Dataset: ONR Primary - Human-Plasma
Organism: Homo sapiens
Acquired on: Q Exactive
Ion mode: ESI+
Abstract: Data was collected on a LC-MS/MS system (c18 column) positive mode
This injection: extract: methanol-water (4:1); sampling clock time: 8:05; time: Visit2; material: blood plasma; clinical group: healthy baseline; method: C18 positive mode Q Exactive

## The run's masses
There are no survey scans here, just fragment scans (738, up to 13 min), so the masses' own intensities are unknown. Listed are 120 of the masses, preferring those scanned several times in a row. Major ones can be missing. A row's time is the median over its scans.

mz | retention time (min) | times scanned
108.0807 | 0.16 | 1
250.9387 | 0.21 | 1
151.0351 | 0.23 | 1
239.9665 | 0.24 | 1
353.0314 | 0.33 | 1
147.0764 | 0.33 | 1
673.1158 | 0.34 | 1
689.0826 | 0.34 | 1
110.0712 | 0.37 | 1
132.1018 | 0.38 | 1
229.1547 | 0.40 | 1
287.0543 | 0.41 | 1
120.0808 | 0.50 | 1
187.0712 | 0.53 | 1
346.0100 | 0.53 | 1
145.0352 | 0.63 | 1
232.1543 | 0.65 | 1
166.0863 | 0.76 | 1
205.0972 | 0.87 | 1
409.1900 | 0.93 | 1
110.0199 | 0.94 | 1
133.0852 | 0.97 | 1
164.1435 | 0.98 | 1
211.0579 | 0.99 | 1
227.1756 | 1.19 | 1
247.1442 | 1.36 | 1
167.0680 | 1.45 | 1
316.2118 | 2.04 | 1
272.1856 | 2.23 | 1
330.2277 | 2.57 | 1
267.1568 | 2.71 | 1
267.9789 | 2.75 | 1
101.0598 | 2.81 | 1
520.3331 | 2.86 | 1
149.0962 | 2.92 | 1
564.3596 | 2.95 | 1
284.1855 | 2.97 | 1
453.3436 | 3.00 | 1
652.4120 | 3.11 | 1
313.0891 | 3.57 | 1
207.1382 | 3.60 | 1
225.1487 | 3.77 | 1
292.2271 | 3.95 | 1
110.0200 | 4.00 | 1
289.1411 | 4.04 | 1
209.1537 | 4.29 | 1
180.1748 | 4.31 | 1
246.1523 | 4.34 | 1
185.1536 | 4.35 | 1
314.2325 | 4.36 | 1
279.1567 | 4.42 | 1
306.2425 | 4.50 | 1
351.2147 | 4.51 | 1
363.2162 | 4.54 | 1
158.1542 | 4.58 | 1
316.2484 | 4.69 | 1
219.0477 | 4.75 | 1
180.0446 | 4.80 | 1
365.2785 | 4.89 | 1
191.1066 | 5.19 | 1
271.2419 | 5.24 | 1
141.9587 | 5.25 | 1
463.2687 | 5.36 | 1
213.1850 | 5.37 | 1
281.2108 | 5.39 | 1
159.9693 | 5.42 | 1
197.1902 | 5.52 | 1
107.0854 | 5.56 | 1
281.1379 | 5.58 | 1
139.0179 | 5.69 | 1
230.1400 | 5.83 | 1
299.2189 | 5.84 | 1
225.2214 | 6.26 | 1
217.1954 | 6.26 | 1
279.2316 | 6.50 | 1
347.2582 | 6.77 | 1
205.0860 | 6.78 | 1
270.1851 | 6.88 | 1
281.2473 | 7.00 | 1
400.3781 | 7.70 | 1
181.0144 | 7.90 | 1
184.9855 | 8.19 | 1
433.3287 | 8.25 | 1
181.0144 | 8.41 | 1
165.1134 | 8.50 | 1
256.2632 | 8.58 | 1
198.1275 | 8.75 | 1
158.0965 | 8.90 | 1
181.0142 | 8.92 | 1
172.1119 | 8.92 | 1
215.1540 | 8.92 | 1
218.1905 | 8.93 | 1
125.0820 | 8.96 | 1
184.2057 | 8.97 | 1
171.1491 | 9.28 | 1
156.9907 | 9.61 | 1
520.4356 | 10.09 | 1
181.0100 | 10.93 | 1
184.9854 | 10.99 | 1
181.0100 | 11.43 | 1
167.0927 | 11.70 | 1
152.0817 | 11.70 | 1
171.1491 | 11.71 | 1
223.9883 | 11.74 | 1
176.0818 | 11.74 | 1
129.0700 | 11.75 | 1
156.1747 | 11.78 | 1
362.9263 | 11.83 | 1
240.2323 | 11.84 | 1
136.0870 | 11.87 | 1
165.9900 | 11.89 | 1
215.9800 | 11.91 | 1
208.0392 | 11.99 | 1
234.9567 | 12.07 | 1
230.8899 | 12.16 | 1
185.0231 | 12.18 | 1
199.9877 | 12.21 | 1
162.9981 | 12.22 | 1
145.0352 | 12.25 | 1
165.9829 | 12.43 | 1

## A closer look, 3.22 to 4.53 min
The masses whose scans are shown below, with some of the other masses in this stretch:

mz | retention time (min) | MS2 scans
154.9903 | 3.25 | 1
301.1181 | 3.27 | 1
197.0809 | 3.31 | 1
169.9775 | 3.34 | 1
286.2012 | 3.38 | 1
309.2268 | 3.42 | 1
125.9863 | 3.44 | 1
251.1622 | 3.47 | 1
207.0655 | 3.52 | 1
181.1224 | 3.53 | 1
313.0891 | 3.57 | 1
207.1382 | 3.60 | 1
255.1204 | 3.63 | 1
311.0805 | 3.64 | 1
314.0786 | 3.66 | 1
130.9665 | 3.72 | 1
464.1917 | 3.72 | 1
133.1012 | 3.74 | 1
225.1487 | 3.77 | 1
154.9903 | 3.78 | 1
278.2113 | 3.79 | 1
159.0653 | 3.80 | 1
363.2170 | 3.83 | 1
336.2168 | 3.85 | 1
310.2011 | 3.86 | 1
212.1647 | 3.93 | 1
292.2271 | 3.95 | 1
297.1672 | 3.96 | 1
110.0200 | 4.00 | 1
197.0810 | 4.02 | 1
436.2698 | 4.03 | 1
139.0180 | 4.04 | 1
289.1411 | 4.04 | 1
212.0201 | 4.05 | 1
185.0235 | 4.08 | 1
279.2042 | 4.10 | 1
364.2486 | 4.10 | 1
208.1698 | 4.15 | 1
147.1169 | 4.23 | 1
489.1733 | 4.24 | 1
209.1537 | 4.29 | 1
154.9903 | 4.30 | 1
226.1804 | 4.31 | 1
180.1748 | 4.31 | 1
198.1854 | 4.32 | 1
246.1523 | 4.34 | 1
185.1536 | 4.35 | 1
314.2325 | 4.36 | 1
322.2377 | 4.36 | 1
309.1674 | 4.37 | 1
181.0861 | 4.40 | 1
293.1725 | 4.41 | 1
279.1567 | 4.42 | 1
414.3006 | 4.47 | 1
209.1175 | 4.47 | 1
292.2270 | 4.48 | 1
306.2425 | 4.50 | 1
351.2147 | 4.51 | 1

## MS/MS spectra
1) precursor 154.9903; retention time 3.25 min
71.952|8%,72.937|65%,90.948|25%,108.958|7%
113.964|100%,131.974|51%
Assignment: Reads as inorganic or metal-containing ion.

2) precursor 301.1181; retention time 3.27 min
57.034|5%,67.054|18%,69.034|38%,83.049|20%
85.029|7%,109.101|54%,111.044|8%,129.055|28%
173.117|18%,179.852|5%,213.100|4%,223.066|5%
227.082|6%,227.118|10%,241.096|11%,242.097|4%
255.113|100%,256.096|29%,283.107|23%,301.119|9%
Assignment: C16H17N2O4+; most likely C16H16N2O4 as [M+H]+. No structure assigned.
Fragment ions:
57.034: C3H5O+
67.054: C5H7+
69.034: C4H5O+
83.049: C5H7O+
85.029: C4H5O2+
109.101: C8H13+
111.044: C6H7O2+
129.055: C6H9O3+
227.082: C13H11N2O2+ (loss of C3H6O2)
227.118: C14H15N2O+ (loss of C2H2O3)
255.113: C15H15N2O2+ (loss of CH2O2)
256.096: C15H14NO3+ (loss of CH3NO)
283.107: C16H15N2O3+ (loss of H2O)
301.119: precursor
Candidates for C16H16N2O4 [M+H]+, with the chance of each:
CCc1cc(=O)n(C)c2c1C(=O)C1=C(NC(O)C=C1C)C2=O: 0.06
COc1ccc2[nH]c3c(c2c1)CCN1C(=O)CCC31C(=O)O: 0.05
not listed: 0.89

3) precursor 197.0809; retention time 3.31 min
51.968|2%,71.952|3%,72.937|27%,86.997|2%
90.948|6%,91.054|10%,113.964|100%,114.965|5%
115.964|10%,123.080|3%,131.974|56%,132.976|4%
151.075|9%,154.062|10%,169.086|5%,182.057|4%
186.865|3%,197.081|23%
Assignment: C10H13O4+; most likely C10H12O4 as [M+H]+. No structure assigned. Much of the strong signal is not assigned to this ion.

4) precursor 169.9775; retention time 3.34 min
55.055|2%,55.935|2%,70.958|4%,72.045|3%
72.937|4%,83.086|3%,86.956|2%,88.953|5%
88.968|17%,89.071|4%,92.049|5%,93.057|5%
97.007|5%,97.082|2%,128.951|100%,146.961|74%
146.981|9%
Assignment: Reads as inorganic or metal-containing ion.

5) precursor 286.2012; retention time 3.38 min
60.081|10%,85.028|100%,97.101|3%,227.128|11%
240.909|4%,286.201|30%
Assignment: acylcarnitine; CAR 8:1; C15H27NO4; [M+H]+.
Fragment ions:
60.081: C3H10N+
85.028: C4H5O2+
227.128: C12H19O4+ (loss of C3H9N)
286.201: precursor

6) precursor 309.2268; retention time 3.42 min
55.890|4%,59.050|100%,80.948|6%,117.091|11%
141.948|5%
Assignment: Tentatively PPG (5), CC(O)COC(C)COC(C)COC(C)COC(C)CO (C15H32O6, [M+H]+). Likely class: Organooxygen compounds.
Fragment ions:
59.050: C3H7O+
117.091: C6H13O2+
Candidates for C15H32O6 [M+H]+, with the chance of each:
PPG (5), CC(O)COC(C)COC(C)COC(C)COC(C)CO: 0.65
CC(O)COC(C)COCC(C)OCC(C)OCC(C)O: 0.18
CC(O)COCC(C)OC(C)COCC(C)OC(C)CO: 0.05
not listed: 0.12

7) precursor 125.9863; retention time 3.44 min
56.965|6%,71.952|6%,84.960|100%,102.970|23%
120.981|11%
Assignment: Reads as calcium adduct ion (CaC3H4NO2+).

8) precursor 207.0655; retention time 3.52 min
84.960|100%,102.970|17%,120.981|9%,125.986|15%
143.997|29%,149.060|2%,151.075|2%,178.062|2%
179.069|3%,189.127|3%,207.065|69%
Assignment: Reads as calcium adduct ion (CaC5H15N2O4+).

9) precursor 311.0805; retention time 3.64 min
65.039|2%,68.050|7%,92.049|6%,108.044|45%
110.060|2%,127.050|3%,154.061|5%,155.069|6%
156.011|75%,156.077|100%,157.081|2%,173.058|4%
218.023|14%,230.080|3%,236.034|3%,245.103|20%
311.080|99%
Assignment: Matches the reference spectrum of Sulfadimethoxine. Formula C12H14N4O4S, ion [M+H]+, structure COc1cc(NS(=O)(=O)c2ccc(N)cc2)nc(OC)n1. The isomer Sulfadoxine (COc1ncnc(NS(=O)(=O)c2ccc(N)cc2)c1OC) fits about as well. Belongs to Benzene and substituted derivatives.
Fragment ions:
65.039: C5H5+
92.049: C6H6N+
108.044: C6H6NO+
110.060: C6H8NO+
127.050: C5H7N2O2+
154.061: C6H8N3O2+
156.011: C6H6NO2S+
156.077: C6H10N3O2+
218.023: C6H8N3O4S+ (loss of C6H7N)
245.103: C12H13N4O2+ (loss of H2O2S)
311.080: precursor

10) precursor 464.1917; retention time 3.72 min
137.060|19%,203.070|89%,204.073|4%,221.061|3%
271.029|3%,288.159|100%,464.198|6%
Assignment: C23H30NO9+; most likely C23H29NO9 as [M+H]+. No structure assigned. Likely class: Organooxygen compounds.
Fragment ions:
137.060: C8H9O2+
203.070: C12H11O3+
288.159: C17H22NO3+
Candidates for C23H29NO9 [M+H]+, with the chance of each:
COc1cc(C=CC=CC(=O)N2CCCCC2)ccc1OC1OC(C(=O)O)C(O)C(O)C1O (in silico): 0.21
COc1ccc(C=CC=CC(=O)N2CCCCC2)cc1OC1OC(C(=O)O)C(O)C(O)C1O (in silico): 0.03
not listed: 0.76

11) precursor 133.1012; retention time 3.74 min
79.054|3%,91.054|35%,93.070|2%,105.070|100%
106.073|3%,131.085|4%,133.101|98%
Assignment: The ion is C10H13+.
Fragment ions:
91.054: C7H7+ (loss of C3H6)
105.070: C8H9+ (loss of C2H4)
133.101: precursor

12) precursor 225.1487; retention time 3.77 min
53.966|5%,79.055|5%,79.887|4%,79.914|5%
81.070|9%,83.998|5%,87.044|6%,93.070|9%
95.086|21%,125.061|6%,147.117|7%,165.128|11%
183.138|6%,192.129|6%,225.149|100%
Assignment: The ion is C13H21O3+.
Fragment ions:
79.055: C6H7+
81.070: C6H9+
87.044: C4H7O2+
93.070: C7H9+
95.086: C7H11+
147.117: C11H15+ (loss of C2H6O3)
165.128: C11H17O+ (loss of C2H4O2)
183.138: C11H19O2+ (loss of C2H2O)
225.149: precursor
Candidates for C13H20O3 [M+H]+, with the chance of each:
CC(=O)OCC1OC12C1CCC(C1)C2(C)C: 0.08
CC(=O)OCC1CCC2CC(=O)CCC12C: 0.07
not listed: 0.85

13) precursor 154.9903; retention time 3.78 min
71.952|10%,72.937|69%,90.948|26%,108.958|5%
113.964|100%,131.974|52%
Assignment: Reads as inorganic or metal-containing ion.

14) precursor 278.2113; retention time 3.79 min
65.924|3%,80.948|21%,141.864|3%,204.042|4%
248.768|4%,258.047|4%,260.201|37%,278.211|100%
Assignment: C17H28NO2+; most likely C17H27NO2 as [M+H]+. No structure assigned.
Fragment ions:
260.201: C17H26NO+ (loss of H2O)
278.211: precursor

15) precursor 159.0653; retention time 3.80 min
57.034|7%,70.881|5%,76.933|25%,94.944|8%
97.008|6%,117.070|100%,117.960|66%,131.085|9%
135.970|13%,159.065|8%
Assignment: Reads as inorganic or metal-containing ion. This scan alone may not settle the call.

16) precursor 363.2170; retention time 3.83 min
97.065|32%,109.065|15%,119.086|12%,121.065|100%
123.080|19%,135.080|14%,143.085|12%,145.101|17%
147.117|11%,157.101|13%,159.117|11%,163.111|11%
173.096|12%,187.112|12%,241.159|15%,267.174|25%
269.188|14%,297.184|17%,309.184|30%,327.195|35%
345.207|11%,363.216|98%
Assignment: Level 2: Hydrocortisone | C21H30O5 | [M+H]+ | CC12CCC(=O)C=C1CCC1C2C(O)CC2(C)C1CCC2(O)C(=O)CO.
Fragment ions:
97.065: C6H9O+
109.065: C7H9O+
119.086: C9H11+
121.065: C8H9O+
123.080: C8H11O+
135.080: C9H11O+
143.085: C11H11+
145.101: C11H13+
147.117: C11H15+
157.101: C12H13+
159.117: C12H15+
163.111: C11H15O+
173.096: C12H13O+
187.112: C13H15O+
241.159: C17H21O+
267.174: C19H23O+
327.195: C21H27O3+ (loss of 2 H2O)
345.207: C21H29O4+ (loss of H2O)
363.216: precursor

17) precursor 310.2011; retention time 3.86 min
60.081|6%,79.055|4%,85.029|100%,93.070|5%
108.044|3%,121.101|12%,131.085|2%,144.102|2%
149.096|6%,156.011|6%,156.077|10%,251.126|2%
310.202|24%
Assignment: Fragments are those of a acylcarnitine. Mass fits CAR 10:3, C17H27NO4, as [M+H]+.
Fragment ions:
60.081: C3H10N+
85.029: C4H5O2+
93.070: C7H9+
121.101: C9H13+
149.096: C10H13O+
310.202: precursor

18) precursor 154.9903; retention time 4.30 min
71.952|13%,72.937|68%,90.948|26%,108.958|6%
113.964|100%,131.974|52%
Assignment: Reads as inorganic or metal-containing ion.

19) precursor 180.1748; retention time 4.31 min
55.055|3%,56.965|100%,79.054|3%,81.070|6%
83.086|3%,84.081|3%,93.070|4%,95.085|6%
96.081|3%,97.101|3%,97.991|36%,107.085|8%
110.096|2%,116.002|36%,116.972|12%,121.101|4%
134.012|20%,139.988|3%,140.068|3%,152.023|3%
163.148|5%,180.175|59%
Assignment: The ion is C12H22N+. Possibly formed in the source. Much of the strong signal is not assigned to this ion.

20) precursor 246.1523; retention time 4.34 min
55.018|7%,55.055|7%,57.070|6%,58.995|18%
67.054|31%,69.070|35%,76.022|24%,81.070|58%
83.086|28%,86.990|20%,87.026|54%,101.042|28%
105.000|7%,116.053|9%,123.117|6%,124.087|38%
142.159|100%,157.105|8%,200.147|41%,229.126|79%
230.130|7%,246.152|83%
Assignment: Tentatively 2-octyl-1,3-thiazolidine-4-carboxylic acid, CCCCCCCCC1NC(C(=O)O)CS1 (C12H23NO2S, [M+H]+). Likely class: Carboxylic acids and derivatives.
Fragment ions:
55.018: C3H3O+
55.055: C4H7+
57.070: C4H9+
58.995: C2H3S+
67.054: C5H7+
69.070: C5H9+
76.022: C2H6NS+
81.070: C6H9+
83.086: C6H11+
86.990: C3H3OS+
87.026: C4H7S+
101.042: C5H9S+
105.000: C3H5O2S+
116.053: C5H10NS+
123.117: C9H15+
142.159: C9H20N+
157.105: C9H17S+ (loss of C3H7NO2)
200.147: C11H22NS+ (loss of CH2O2)
229.126: C12H21O2S+ (loss of NH3)
246.152: precursor
Candidates for C12H23NO2S [M+H]+, with the chance of each:
2-octyl-1,3-thiazolidine-4-carboxylic acid, CCCCCCCCC1NC(C(=O)O)CS1: 0.70
not listed: 0.30

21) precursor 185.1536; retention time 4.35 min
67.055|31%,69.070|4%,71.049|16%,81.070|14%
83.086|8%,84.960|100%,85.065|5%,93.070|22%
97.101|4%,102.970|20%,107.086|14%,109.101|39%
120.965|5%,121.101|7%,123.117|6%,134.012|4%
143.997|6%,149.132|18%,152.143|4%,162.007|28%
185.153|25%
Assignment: The ion is C11H21O2+.
Fragment ions:
67.055: C5H7+
69.070: C5H9+
71.049: C4H7O+
81.070: C6H9+
83.086: C6H11+
85.065: C5H9O+
93.070: C7H9+
107.086: C8H11+
109.101: C8H13+ (loss of C3H8O2)
121.101: C9H13+
123.117: C9H15+ (loss of C2H6O2)
149.132: C11H17+ (loss of 2 H2O)
185.153: precursor
Candidates, with the chance of each:
undecane-2,10-dione, CC(=O)CCCCCCCC(C)=O as [M+H]+: 0.11
4,6-dihydroxy-9-methyldecan-2-one, CC(=O)CC(O)CC(O)CCC(C)C as [M+H-H2O]+: 0.04
not listed: 0.85

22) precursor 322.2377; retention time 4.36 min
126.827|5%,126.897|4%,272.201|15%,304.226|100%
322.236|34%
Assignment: C19H32NO3+; most likely C19H31NO3 as [M+H]+. No structure assigned.
Fragment ions:
272.201: C18H26NO+
304.226: C19H30NO2+ (loss of H2O)
322.236: precursor
Candidates for C19H31NO3 [M+H]+, with the chance of each:
CCCCCCCCC1CCC(O)c2[nH]c(C)c(OC)c(=O)c21: 0.15
CCCCCCCCC1CCCc2[nH]c(CO)c(OC)c(=O)c21: 0.04
not listed: 0.81

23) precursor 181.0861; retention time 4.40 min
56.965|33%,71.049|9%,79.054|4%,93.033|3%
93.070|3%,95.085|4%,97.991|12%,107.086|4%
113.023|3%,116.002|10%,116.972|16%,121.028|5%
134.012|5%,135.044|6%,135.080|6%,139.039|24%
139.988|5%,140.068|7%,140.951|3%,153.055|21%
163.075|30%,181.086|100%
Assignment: C10H13O3+; most likely C10H12O3 as [M+H]+. No structure assigned.
Fragment ions:
71.049: C4H7O+
79.054: C6H7+
93.033: C6H5O+ (loss of C4H8O2)
93.070: C7H9+ (loss of C3H4O3)
95.085: C7H11+ (loss of C3H2O3)
107.086: C8H11+ (loss of C2H2O3)
113.023: C5H5O3+ (loss of C5H8)
121.028: C7H5O2+ (loss of C3H8O)
135.044: C8H7O2+ (loss of C2H6O)
135.080: C9H11O+ (loss of CH2O2)
139.039: C7H7O3+ (loss of C3H6)
153.055: C8H9O3+ (loss of C2H4)
163.075: C10H11O2+ (loss of H2O)
181.086: precursor
Candidates for C10H12O3 [M+H]+, with the chance of each:
1-(2,4-Dihydroxyphenyl)-1-butanone, CCCC(=O)c1ccc(O)cc1O: 0.07
4-hydroxy-6-[(E)-pent-1-enyl]pyran-2-one, CCCC=Cc1cc(O)cc(=O)o1: 0.05
not listed: 0.88

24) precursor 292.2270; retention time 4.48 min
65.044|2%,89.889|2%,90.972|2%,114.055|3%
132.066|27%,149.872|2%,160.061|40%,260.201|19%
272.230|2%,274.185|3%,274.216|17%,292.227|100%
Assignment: The ion is C18H30NO2+. This scan alone may not settle the call.

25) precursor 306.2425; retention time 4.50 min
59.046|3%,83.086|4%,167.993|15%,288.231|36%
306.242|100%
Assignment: Tentative composition C19H32NO2+.

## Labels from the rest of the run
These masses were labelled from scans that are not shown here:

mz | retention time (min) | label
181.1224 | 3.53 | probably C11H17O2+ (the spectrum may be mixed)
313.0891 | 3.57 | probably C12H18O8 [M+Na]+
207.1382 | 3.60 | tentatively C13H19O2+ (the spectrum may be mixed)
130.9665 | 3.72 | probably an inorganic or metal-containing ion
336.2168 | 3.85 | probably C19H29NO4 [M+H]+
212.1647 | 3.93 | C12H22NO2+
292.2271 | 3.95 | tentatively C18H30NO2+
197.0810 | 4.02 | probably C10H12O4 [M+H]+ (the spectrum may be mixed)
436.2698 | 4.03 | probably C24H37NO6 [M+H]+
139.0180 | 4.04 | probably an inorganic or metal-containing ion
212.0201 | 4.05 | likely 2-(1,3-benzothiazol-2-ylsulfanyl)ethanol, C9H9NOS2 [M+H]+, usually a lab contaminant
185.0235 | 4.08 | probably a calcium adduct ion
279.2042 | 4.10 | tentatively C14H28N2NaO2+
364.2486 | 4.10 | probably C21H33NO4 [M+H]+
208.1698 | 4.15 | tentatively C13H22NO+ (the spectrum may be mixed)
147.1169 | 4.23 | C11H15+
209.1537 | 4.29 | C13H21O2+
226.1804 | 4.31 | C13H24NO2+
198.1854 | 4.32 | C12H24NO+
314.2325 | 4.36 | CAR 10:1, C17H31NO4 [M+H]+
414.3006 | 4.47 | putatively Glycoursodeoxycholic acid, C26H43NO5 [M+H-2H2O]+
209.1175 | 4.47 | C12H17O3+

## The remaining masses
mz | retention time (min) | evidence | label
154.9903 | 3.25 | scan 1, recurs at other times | probably an inorganic or metal-containing ion (perhaps background, or a peak's tail)
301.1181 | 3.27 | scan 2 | probably C16H16N2O4 [M+H]+
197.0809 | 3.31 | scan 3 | probably C10H12O4 [M+H]+ (the spectrum may be mixed)
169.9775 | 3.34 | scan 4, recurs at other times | probably an inorganic or metal-containing ion (perhaps background, or a peak's tail)
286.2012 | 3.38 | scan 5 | CAR 8:1, C15H27NO4 [M+H]+
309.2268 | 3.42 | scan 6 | tentatively PPG (5), C15H32O6 [M+H]+, usually a lab contaminant
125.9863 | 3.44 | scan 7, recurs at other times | probably a calcium adduct ion (perhaps background, or a peak's tail)
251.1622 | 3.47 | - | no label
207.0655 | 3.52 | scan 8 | probably a calcium adduct ion
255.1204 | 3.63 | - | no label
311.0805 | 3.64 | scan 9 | putatively Sulfadimethoxine or an isomer, C12H14N4O4S [M+H]+, often an added standard
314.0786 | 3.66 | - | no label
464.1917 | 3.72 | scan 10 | probably C23H29NO9 [M+H]+
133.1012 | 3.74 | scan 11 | C10H13+
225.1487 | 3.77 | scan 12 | C13H21O3+
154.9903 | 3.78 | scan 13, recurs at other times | probably an inorganic or metal-containing ion (perhaps background, or a peak's tail)
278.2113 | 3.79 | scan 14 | probably C17H27NO2 [M+H]+
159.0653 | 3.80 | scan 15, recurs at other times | probably an inorganic or metal-containing ion (perhaps background, or a peak's tail)
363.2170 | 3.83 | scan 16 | putatively Hydrocortisone, C21H30O5 [M+H]+
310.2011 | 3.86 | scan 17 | CAR 10:3, C17H27NO4 [M+H]+
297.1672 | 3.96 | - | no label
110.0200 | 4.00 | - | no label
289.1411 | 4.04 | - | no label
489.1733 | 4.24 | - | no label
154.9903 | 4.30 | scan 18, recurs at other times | probably an inorganic or metal-containing ion (perhaps background, or a peak's tail)
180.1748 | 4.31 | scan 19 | probably C12H22N+ (the spectrum may be mixed)
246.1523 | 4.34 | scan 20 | tentatively 2-octyl-1,3-thiazolidine-4-carboxylic acid, C12H23NO2S [M+H]+
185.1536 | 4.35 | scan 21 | C11H21O2+
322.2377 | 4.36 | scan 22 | probably C19H31NO3 [M+H]+
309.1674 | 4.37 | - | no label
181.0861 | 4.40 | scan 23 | probably C10H12O3 [M+H]+
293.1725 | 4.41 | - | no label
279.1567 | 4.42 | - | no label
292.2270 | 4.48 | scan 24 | probably C18H30NO2+
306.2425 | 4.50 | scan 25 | tentatively C19H32NO2+
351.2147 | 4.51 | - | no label